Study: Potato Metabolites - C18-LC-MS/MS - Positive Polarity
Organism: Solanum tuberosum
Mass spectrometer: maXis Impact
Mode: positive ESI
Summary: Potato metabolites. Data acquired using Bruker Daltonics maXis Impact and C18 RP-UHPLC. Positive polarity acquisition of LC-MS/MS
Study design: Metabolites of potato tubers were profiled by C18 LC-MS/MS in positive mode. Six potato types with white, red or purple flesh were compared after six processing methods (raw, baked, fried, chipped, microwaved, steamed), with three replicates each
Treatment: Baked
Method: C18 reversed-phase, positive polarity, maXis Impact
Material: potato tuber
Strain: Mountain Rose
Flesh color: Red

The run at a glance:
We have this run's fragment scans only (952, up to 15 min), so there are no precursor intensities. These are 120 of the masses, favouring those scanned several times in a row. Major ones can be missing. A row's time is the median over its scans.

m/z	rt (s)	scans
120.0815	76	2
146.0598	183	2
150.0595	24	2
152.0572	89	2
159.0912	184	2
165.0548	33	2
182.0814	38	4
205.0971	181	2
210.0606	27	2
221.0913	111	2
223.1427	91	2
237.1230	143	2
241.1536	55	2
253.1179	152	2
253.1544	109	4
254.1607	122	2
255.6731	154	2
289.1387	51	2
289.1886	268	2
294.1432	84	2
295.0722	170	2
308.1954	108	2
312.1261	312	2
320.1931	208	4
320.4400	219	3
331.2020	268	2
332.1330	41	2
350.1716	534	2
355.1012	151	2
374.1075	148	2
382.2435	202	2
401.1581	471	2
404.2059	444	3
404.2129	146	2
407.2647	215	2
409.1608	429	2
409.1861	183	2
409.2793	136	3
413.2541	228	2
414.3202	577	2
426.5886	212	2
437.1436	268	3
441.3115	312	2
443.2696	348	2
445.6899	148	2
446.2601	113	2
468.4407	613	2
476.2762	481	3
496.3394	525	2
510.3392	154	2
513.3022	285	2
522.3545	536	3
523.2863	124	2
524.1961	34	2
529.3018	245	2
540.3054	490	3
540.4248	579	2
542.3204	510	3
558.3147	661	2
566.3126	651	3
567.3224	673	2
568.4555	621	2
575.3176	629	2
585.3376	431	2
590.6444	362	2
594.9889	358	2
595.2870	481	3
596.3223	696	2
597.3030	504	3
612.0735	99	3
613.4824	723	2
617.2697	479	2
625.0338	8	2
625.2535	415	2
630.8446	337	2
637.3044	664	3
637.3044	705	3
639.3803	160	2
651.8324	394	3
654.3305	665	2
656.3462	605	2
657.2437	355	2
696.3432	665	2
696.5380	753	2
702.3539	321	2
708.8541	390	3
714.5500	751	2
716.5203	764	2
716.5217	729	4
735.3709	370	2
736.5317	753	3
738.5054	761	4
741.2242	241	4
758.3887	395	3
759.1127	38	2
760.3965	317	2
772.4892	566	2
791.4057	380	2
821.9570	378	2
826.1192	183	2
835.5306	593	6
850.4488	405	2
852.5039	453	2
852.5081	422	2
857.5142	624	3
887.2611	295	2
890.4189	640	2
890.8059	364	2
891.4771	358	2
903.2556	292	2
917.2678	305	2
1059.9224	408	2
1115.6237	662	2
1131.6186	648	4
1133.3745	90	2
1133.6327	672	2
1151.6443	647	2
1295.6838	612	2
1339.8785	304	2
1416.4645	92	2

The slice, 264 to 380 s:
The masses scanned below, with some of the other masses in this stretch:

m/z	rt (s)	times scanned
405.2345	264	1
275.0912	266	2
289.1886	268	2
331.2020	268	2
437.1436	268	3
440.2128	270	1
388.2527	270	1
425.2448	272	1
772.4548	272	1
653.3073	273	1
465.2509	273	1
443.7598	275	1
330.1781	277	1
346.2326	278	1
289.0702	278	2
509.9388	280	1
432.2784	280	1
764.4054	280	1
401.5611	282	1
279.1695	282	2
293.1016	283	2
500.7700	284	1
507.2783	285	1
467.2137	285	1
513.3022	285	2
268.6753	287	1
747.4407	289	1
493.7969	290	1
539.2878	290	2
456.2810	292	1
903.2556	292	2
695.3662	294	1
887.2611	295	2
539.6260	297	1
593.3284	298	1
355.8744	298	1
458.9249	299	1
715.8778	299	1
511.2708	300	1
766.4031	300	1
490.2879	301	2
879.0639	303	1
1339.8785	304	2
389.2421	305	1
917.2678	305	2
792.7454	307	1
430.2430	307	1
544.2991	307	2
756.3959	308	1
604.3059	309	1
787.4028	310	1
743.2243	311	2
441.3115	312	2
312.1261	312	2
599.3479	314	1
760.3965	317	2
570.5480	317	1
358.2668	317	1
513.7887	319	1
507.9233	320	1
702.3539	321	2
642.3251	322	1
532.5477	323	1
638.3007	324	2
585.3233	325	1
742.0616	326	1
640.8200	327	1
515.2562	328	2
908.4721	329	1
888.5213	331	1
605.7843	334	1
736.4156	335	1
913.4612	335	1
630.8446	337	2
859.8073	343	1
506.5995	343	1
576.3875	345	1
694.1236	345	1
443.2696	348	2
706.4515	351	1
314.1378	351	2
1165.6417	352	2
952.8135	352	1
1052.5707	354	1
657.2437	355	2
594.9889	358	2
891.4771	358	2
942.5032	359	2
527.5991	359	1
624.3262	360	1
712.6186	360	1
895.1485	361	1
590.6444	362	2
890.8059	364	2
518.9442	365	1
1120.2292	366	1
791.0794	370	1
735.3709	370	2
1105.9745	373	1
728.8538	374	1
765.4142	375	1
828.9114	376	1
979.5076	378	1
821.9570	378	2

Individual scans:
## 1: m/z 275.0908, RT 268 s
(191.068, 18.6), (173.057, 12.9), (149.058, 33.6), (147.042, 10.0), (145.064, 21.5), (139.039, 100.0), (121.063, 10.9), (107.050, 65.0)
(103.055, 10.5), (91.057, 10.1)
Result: [M+H]+ of C15H14O5. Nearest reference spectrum Afzelechin, Oc1ccc(C2Oc3cc(O)cc(O)c3CC2O)cc1; the fit is partial, so an isomer is as likely.
Peak formulas, by exact mass:
103.055 C8H7+ (C7H8O5 lost)
107.050 C7H7O+ (C8H8O4 lost)
139.039 C7H7O3+ (C8H8O2 lost)
145.064 C10H9O+ (C5H6O4 lost)
149.058 C9H9O2+ (C6H6O3 lost)
191.068 C11H11O3+ (C4H4O2 lost)

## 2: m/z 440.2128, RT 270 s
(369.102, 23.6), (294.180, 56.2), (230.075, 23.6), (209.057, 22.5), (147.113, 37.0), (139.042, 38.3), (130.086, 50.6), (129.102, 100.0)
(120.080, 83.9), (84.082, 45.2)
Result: Low-mass fragments fit 84.082 C5H10N+. Commonly read as 84.082 (lysine or pipecolate immonium), though other structures fit. Formula: undetermined. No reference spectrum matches.

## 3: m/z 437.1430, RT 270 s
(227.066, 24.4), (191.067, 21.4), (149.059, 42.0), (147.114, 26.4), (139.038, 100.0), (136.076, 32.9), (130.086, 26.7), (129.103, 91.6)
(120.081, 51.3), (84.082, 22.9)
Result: Low-mass fragments fit 84.082 C5H10N+. Commonly read as 84.082 (lysine or pipecolate immonium), though other structures fit. Formula: undetermined. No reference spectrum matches.

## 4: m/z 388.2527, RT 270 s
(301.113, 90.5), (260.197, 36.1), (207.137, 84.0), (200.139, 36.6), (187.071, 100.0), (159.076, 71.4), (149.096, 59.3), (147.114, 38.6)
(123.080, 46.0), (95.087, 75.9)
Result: Low-mass fragments fit 95.087 C7H11+. Formula: undetermined. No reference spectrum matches.

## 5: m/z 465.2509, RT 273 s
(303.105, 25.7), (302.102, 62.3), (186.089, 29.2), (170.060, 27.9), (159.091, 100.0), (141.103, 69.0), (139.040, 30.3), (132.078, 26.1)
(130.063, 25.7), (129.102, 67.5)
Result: Formula: undetermined. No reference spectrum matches.

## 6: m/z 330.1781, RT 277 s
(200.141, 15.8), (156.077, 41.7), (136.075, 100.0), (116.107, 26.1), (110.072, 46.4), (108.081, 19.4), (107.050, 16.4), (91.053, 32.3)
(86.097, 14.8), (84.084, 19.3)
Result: Low-mass fragments fit 86.097 C5H12N+. Formula: undetermined. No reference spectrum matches.

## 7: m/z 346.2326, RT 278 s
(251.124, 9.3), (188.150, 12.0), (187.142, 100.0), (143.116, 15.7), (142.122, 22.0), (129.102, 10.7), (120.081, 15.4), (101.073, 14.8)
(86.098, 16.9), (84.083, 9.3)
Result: Ion C16H32N3O5+, likely [M+H]+ of C16H31N3O5; structure open. Class: Polypeptides.
Structure candidates for C16H31N3O5 [M+H]+, most likely first:
Thr-Ile-Leu, CCC(C)C(NC(=O)C(N)C(C)O)C(=O)NC(CC(C)C)C(=O)O: 10%
Thr-Ile-Ile, CCC(C)C(NC(=O)C(NC(=O)C(N)C(C)O)C(C)CC)C(=O)O: 8%
Thr-Leu-Ile, CCC(C)C(NC(=O)C(CC(C)C)NC(=O)C(N)C(C)O)C(=O)O: 5%
Thr-Leu-Leu, CC(C)CC(NC(=O)C(CC(C)C)NC(=O)C(N)C(C)O)C(=O)O: 4%
none of these: 73%
Peak formulas, by exact mass:
86.098 C5H12N+
101.073 C4H9N2O+
120.081 C8H10N+
142.122 C8H16NO+
187.142 C9H19N2O2+ (C7H13NO3 lost)

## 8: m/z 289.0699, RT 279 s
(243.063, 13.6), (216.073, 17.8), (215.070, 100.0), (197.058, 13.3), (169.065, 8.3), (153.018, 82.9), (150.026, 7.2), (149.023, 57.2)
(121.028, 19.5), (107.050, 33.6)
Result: The ion is C15H13O6+.
Peak formulas, by exact mass:
107.050 C7H7O+ (C8H6O5 lost)
121.028 C7H5O2+ (C8H8O4 lost)
149.023 C8H5O3+ (C7H8O3 lost)
153.018 C7H5O4+ (C8H8O2 lost)
169.065 C12H9O+ (C3H4O5 lost)
197.058 C13H9O2+ (C2H4O4 lost)
215.070 C13H11O3+ (C2H2O3 lost)
243.063 C14H11O4+ (CH2O2 lost)

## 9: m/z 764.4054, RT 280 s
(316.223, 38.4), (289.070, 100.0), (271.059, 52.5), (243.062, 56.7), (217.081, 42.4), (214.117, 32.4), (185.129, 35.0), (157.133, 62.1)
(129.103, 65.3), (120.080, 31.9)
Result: Formula: undetermined. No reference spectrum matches.

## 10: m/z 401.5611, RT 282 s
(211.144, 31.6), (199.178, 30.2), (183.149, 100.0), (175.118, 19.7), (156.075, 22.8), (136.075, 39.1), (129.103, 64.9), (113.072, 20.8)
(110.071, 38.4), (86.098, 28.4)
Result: Low-mass fragments fit 113.072 C5H9N2O+, 86.098 C5H12N+. Commonly read as 86.098 (leucine or isoleucine immonium), though other structures fit. Formula: undetermined. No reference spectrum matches.

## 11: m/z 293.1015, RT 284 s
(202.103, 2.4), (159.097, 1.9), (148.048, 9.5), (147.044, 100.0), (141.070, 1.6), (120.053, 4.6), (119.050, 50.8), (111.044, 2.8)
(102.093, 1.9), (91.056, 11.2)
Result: The ion is C15H17O6+. Class: Cinnamic acids and derivatives.
Peak formulas, by exact mass:
119.050 C8H7O+ (C7H10O5 lost)
147.044 C9H7O2+ (C6H10O4 lost)

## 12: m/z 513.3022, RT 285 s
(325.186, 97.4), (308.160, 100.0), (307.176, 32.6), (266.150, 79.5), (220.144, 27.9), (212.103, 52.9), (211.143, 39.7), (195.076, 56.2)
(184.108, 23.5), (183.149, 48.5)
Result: Ion C23H41N6O7+, likely [M+H]+ of C23H40N6O7; structure open. Class: Polypeptides.
Peak formulas, by exact mass:
183.149 C10H19N2O+
184.108 C8H14N3O2+
195.076 C9H11N2O3+
211.143 C11H19N2O2+
212.103 C9H14N3O3+
220.144 C12H18N3O+
266.150 C13H20N3O3+
308.160 C15H22N3O4+

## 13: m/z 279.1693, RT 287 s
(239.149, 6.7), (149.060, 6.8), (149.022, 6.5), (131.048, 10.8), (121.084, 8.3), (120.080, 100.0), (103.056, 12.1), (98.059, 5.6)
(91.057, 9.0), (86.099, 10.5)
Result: Ion C15H23N2O3+, likely [M+H]+ of C15H22N2O3; structure open. Class: Carboxylic acids and derivatives.
Peak formulas, by exact mass:
98.059 C5H8NO+ (C10H15NO2 lost)
120.080 C8H10N+ (C7H13NO3 lost)
131.048 C9H7O+ (C6H16N2O2 lost)
149.022 C8H5O3+ (C7H18N2 lost)
149.060 C9H9O2+ (C6H14N2O lost)

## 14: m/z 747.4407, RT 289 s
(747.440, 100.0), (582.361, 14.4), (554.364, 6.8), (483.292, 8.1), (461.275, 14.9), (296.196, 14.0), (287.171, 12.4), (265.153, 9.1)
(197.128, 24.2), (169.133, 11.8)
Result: Ion C36H59N8O9+, likely [M+H]+ of C36H58N8O9; structure open. Class: Carboxylic acids and derivatives.
Peak formulas, by exact mass:
169.133 C9H17N2O+
197.128 C10H17N2O2+
296.196 C15H26N3O3+
747.440 C36H59N8O9+ precursor

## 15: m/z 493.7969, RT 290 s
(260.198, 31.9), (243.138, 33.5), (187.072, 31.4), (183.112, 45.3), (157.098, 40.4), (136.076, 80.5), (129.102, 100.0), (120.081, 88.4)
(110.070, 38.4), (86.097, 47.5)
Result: Low-mass fragments fit 120.081 C8H10N+, 86.097 C5H12N+. Commonly read as 120.081 (phenylalanine immonium), 86.097 (leucine or isoleucine immonium), though other structures fit. Formula: undetermined. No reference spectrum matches.

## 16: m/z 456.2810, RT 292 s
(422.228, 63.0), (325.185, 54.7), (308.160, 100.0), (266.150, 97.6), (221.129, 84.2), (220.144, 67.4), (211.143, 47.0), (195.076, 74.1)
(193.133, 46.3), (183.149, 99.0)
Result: Ion C21H38N5O6+, likely [M+H]+ of C21H37N5O6; structure open.
Structure candidates for C21H37N5O6 [M+H]+, most likely first:
CC(C)CC(NC(=O)C(CC(C)C)NC(=O)C1CCCN1C(=O)C(N)CC(N)=O)C(=O)O (in silico): 6%
CCC(C)C(NC(=O)C(CC(C)C)NC(=O)C1CCCN1C(=O)C(N)CC(N)=O)C(=O)O (in silico): 4%
CCC(C)C(NC(=O)C1CCCN1C(=O)C(N)CC(N)=O)C(=O)NC(CC(C)C)C(=O)O (in silico): 3%
none of these: 87%
Peak formulas, by exact mass:
183.149 C10H19N2O+
193.133 C11H17N2O+
195.076 C9H11N2O3+
211.143 C11H19N2O2+
220.144 C12H18N3O+
221.129 C12H17N2O2+
266.150 C13H20N3O3+ (C8H18N2O3 lost)
325.185 C15H25N4O4+ (C6H13NO2 lost)

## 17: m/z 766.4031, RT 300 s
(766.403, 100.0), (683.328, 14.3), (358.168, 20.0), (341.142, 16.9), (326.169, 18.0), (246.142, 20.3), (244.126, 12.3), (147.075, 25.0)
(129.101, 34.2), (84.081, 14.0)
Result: Low-mass fragments fit 147.075 C5H11N2O3+, 84.081 C5H10N+. Commonly read as 84.081 (lysine or pipecolate immonium), though other structures fit. Formula: undetermined. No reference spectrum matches.

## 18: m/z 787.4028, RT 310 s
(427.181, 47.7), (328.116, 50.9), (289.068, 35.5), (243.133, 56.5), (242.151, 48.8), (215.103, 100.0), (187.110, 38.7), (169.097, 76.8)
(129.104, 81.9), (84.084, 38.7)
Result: Formula: undetermined. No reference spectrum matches.

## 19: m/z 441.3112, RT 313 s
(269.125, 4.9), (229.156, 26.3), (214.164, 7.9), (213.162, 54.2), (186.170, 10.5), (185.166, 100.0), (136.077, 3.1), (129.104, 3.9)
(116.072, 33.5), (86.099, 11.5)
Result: Ion C22H41N4O5+, likely [M+H]+ of C22H40N4O5; structure open. A better scan would help confirm this.
Peak formulas, by exact mass:
116.072 C5H10NO2+
185.166 C10H21N2O+
269.125 C11H17N4O4+ (C11H24O lost)

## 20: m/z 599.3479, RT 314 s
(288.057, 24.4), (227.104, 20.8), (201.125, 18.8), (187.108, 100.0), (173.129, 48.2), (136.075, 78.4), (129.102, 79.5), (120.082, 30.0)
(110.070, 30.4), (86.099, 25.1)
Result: Formula: undetermined. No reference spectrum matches.

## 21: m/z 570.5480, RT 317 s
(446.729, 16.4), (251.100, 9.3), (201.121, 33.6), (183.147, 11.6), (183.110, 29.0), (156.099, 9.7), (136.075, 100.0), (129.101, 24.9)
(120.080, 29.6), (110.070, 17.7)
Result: Formula: undetermined. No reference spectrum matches.

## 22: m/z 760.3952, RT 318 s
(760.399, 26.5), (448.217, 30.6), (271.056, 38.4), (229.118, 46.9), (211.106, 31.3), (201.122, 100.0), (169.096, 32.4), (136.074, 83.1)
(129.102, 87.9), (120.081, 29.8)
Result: Formula: undetermined. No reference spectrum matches.

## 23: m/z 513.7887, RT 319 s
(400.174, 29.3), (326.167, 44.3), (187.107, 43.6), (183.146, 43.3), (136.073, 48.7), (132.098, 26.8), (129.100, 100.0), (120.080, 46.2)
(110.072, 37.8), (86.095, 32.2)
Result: Low-mass fragments fit 86.095 C5H12N+. Commonly read as 86.095 (leucine or isoleucine immonium), though other structures fit. Formula: undetermined. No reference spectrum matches.

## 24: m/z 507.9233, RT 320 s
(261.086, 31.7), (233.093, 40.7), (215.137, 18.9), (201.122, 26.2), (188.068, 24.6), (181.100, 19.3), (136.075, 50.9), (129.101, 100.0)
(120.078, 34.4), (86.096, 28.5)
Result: Low-mass fragments fit 86.096 C5H12N+. Commonly read as 86.096 (leucine or isoleucine immonium), though other structures fit. Formula: undetermined. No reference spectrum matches.

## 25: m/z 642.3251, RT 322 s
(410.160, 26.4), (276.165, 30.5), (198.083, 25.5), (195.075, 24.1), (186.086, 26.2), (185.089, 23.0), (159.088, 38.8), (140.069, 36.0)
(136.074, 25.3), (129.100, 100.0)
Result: Formula: undetermined. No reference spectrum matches.

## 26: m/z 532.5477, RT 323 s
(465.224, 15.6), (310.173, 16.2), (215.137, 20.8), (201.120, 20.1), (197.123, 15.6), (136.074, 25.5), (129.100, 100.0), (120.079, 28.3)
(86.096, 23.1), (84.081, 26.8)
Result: Low-mass fragments fit 86.096 C5H12N+, 84.081 C5H10N+. Commonly read as 86.096 (leucine or isoleucine immonium), 84.081 (lysine or pipecolate immonium), though other structures fit. Formula: undetermined. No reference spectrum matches.

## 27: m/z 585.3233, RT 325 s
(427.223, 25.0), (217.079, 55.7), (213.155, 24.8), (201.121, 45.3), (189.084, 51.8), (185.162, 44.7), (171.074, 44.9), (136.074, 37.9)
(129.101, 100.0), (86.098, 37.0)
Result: Low-mass fragments fit 86.098 C5H12N+. Commonly read as 86.098 (leucine or isoleucine immonium), though other structures fit. Formula: undetermined. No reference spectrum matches.

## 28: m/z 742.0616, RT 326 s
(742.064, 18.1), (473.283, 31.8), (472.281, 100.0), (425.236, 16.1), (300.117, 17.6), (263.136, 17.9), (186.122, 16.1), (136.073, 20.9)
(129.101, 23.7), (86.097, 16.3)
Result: Low-mass fragments fit 86.097 C5H12N+. Commonly read as 86.097 (leucine or isoleucine immonium), though other structures fit. Formula: undetermined. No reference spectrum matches.

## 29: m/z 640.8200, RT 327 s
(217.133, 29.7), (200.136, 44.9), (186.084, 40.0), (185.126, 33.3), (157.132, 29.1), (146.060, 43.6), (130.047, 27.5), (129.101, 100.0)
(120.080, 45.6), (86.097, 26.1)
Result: Low-mass fragments fit 86.097 C5H12N+. Commonly read as 86.097 (leucine or isoleucine immonium), though other structures fit. Formula: undetermined. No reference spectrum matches.

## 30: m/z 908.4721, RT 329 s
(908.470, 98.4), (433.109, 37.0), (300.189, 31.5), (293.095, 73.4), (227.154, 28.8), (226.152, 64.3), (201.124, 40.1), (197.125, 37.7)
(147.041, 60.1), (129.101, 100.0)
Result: Formula: undetermined. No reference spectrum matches.

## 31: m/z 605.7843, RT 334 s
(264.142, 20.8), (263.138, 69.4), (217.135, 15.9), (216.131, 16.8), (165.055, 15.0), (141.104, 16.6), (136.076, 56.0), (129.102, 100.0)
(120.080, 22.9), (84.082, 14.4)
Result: Low-mass fragments fit 141.104 C7H13N2O+, 84.082 C5H10N+. Formula: undetermined. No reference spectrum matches.

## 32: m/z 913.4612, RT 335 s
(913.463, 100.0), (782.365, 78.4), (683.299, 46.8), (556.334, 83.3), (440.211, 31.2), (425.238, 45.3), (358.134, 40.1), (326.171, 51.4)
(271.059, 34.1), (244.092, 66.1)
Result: Formula: undetermined. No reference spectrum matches.

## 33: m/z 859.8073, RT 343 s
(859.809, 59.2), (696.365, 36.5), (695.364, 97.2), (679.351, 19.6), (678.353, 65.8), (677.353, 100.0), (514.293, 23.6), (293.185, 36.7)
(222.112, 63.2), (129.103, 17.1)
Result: Formula: undetermined. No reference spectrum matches.

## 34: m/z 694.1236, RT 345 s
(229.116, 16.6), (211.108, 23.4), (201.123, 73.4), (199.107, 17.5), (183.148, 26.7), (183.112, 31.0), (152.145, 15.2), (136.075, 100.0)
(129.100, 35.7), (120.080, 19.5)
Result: Low-mass fragments fit 152.145 C10H18N+. Formula: undetermined. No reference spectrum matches.

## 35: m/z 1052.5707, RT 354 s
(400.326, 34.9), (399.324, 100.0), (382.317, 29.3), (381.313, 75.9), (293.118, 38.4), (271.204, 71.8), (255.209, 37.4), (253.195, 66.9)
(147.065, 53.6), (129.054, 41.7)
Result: Tentative composition C51H87O22+. The selected precursor is its M+1 isotope peak.

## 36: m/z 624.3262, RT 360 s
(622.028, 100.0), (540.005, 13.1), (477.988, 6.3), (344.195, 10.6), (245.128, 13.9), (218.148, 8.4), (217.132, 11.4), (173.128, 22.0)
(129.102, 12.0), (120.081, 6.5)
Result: Tentative composition C28H50NO14+. The call may need more than this one scan. Some main peaks are unassigned, so the spectrum may be mixed.

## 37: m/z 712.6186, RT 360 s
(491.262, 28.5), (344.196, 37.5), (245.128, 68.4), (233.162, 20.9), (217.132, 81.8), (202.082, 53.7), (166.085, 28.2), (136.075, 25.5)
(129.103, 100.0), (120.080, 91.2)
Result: Formula: undetermined. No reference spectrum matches.

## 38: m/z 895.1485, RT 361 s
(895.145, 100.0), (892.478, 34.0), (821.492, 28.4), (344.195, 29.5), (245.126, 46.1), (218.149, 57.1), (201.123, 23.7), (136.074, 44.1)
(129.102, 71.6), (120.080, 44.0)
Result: Formula: undetermined. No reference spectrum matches.

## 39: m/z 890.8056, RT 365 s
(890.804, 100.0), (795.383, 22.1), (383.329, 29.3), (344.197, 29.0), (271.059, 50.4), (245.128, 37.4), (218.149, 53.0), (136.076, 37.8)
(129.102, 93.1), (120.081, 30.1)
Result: Low-mass fragments fit 120.081 C8H10N+. Commonly read as 120.081 (phenylalanine immonium), though other structures fit. Formula: undetermined. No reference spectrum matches.

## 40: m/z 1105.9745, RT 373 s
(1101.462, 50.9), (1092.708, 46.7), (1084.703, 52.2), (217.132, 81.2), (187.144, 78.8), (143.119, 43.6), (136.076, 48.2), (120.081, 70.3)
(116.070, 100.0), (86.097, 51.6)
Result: Low-mass fragments fit 143.119 C7H15N2O+, 116.070 C5H10NO2+, 86.097 C5H12N+. Commonly read as 86.097 (leucine or isoleucine immonium), though other structures fit. Formula: undetermined. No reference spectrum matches.

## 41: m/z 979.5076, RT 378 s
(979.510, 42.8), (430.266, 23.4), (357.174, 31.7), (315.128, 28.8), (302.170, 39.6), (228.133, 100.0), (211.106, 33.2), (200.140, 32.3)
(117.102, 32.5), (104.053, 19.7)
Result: Low-mass fragments fit 117.102 C5H13N2O+. Formula: undetermined. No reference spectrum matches.

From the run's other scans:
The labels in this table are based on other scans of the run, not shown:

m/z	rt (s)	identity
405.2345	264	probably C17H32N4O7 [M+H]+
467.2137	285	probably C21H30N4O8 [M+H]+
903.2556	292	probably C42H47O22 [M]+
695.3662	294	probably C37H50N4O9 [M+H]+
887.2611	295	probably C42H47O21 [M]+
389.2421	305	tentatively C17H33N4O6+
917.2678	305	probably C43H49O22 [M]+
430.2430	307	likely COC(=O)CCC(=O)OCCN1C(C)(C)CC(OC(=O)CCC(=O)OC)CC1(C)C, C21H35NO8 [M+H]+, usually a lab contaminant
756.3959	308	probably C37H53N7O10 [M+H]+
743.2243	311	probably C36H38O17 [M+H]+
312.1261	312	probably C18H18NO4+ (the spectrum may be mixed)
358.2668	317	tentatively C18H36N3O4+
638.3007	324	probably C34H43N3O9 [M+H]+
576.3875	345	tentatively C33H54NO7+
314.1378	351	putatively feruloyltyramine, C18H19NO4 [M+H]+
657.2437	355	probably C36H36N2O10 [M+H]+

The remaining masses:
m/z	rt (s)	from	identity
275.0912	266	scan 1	tentatively Afzelechin or an isomer, C15H14O5 [M+H]+
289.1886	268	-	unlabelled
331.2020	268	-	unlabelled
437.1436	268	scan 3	unlabelled
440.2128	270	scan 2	unlabelled
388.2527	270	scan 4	unlabelled
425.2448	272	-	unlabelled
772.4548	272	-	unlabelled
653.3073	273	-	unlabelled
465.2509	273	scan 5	unlabelled
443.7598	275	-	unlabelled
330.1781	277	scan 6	unlabelled
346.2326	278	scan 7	probably C16H31N3O5 [M+H]+
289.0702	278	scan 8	C15H13O6+
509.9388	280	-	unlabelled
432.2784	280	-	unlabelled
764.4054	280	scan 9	unlabelled
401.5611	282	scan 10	unlabelled
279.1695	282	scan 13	probably C15H22N2O3 [M+H]+
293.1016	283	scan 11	C15H17O6+
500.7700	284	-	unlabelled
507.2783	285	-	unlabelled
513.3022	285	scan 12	probably C23H40N6O7 [M+H]+
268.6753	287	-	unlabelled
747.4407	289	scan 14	probably C36H58N8O9 [M+H]+
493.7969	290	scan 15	unlabelled
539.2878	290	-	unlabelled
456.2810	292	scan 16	probably C21H37N5O6 [M+H]+
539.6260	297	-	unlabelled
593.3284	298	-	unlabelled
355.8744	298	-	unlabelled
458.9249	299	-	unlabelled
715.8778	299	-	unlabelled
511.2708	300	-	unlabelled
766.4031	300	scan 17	unlabelled
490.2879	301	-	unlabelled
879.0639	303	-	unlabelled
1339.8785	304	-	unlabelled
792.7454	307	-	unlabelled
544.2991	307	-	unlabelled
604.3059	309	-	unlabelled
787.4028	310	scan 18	unlabelled
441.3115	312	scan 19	probably C22H40N4O5 [M+H]+
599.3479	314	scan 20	unlabelled
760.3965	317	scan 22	unlabelled
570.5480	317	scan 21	unlabelled
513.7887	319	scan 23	unlabelled
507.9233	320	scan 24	unlabelled
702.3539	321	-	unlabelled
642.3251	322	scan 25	unlabelled
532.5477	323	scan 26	unlabelled
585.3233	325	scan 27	unlabelled
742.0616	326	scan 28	unlabelled
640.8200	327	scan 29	unlabelled
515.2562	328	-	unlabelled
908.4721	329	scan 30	unlabelled
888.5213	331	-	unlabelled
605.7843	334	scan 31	unlabelled
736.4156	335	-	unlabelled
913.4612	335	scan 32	unlabelled
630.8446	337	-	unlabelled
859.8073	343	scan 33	unlabelled
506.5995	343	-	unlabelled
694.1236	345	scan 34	unlabelled
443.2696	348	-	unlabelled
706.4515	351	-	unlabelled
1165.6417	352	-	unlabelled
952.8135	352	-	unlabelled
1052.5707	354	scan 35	perhaps an isotope peak of C51H87O22+
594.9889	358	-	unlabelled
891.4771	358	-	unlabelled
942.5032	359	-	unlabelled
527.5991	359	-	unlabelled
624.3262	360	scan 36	tentatively C28H50NO14+ (the spectrum may be mixed)
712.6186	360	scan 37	unlabelled
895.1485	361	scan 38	unlabelled
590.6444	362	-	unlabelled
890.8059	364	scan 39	unlabelled
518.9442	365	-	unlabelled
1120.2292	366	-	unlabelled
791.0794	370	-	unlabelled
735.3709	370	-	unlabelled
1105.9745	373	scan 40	unlabelled
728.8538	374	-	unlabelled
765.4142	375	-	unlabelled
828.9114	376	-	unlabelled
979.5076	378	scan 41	unlabelled
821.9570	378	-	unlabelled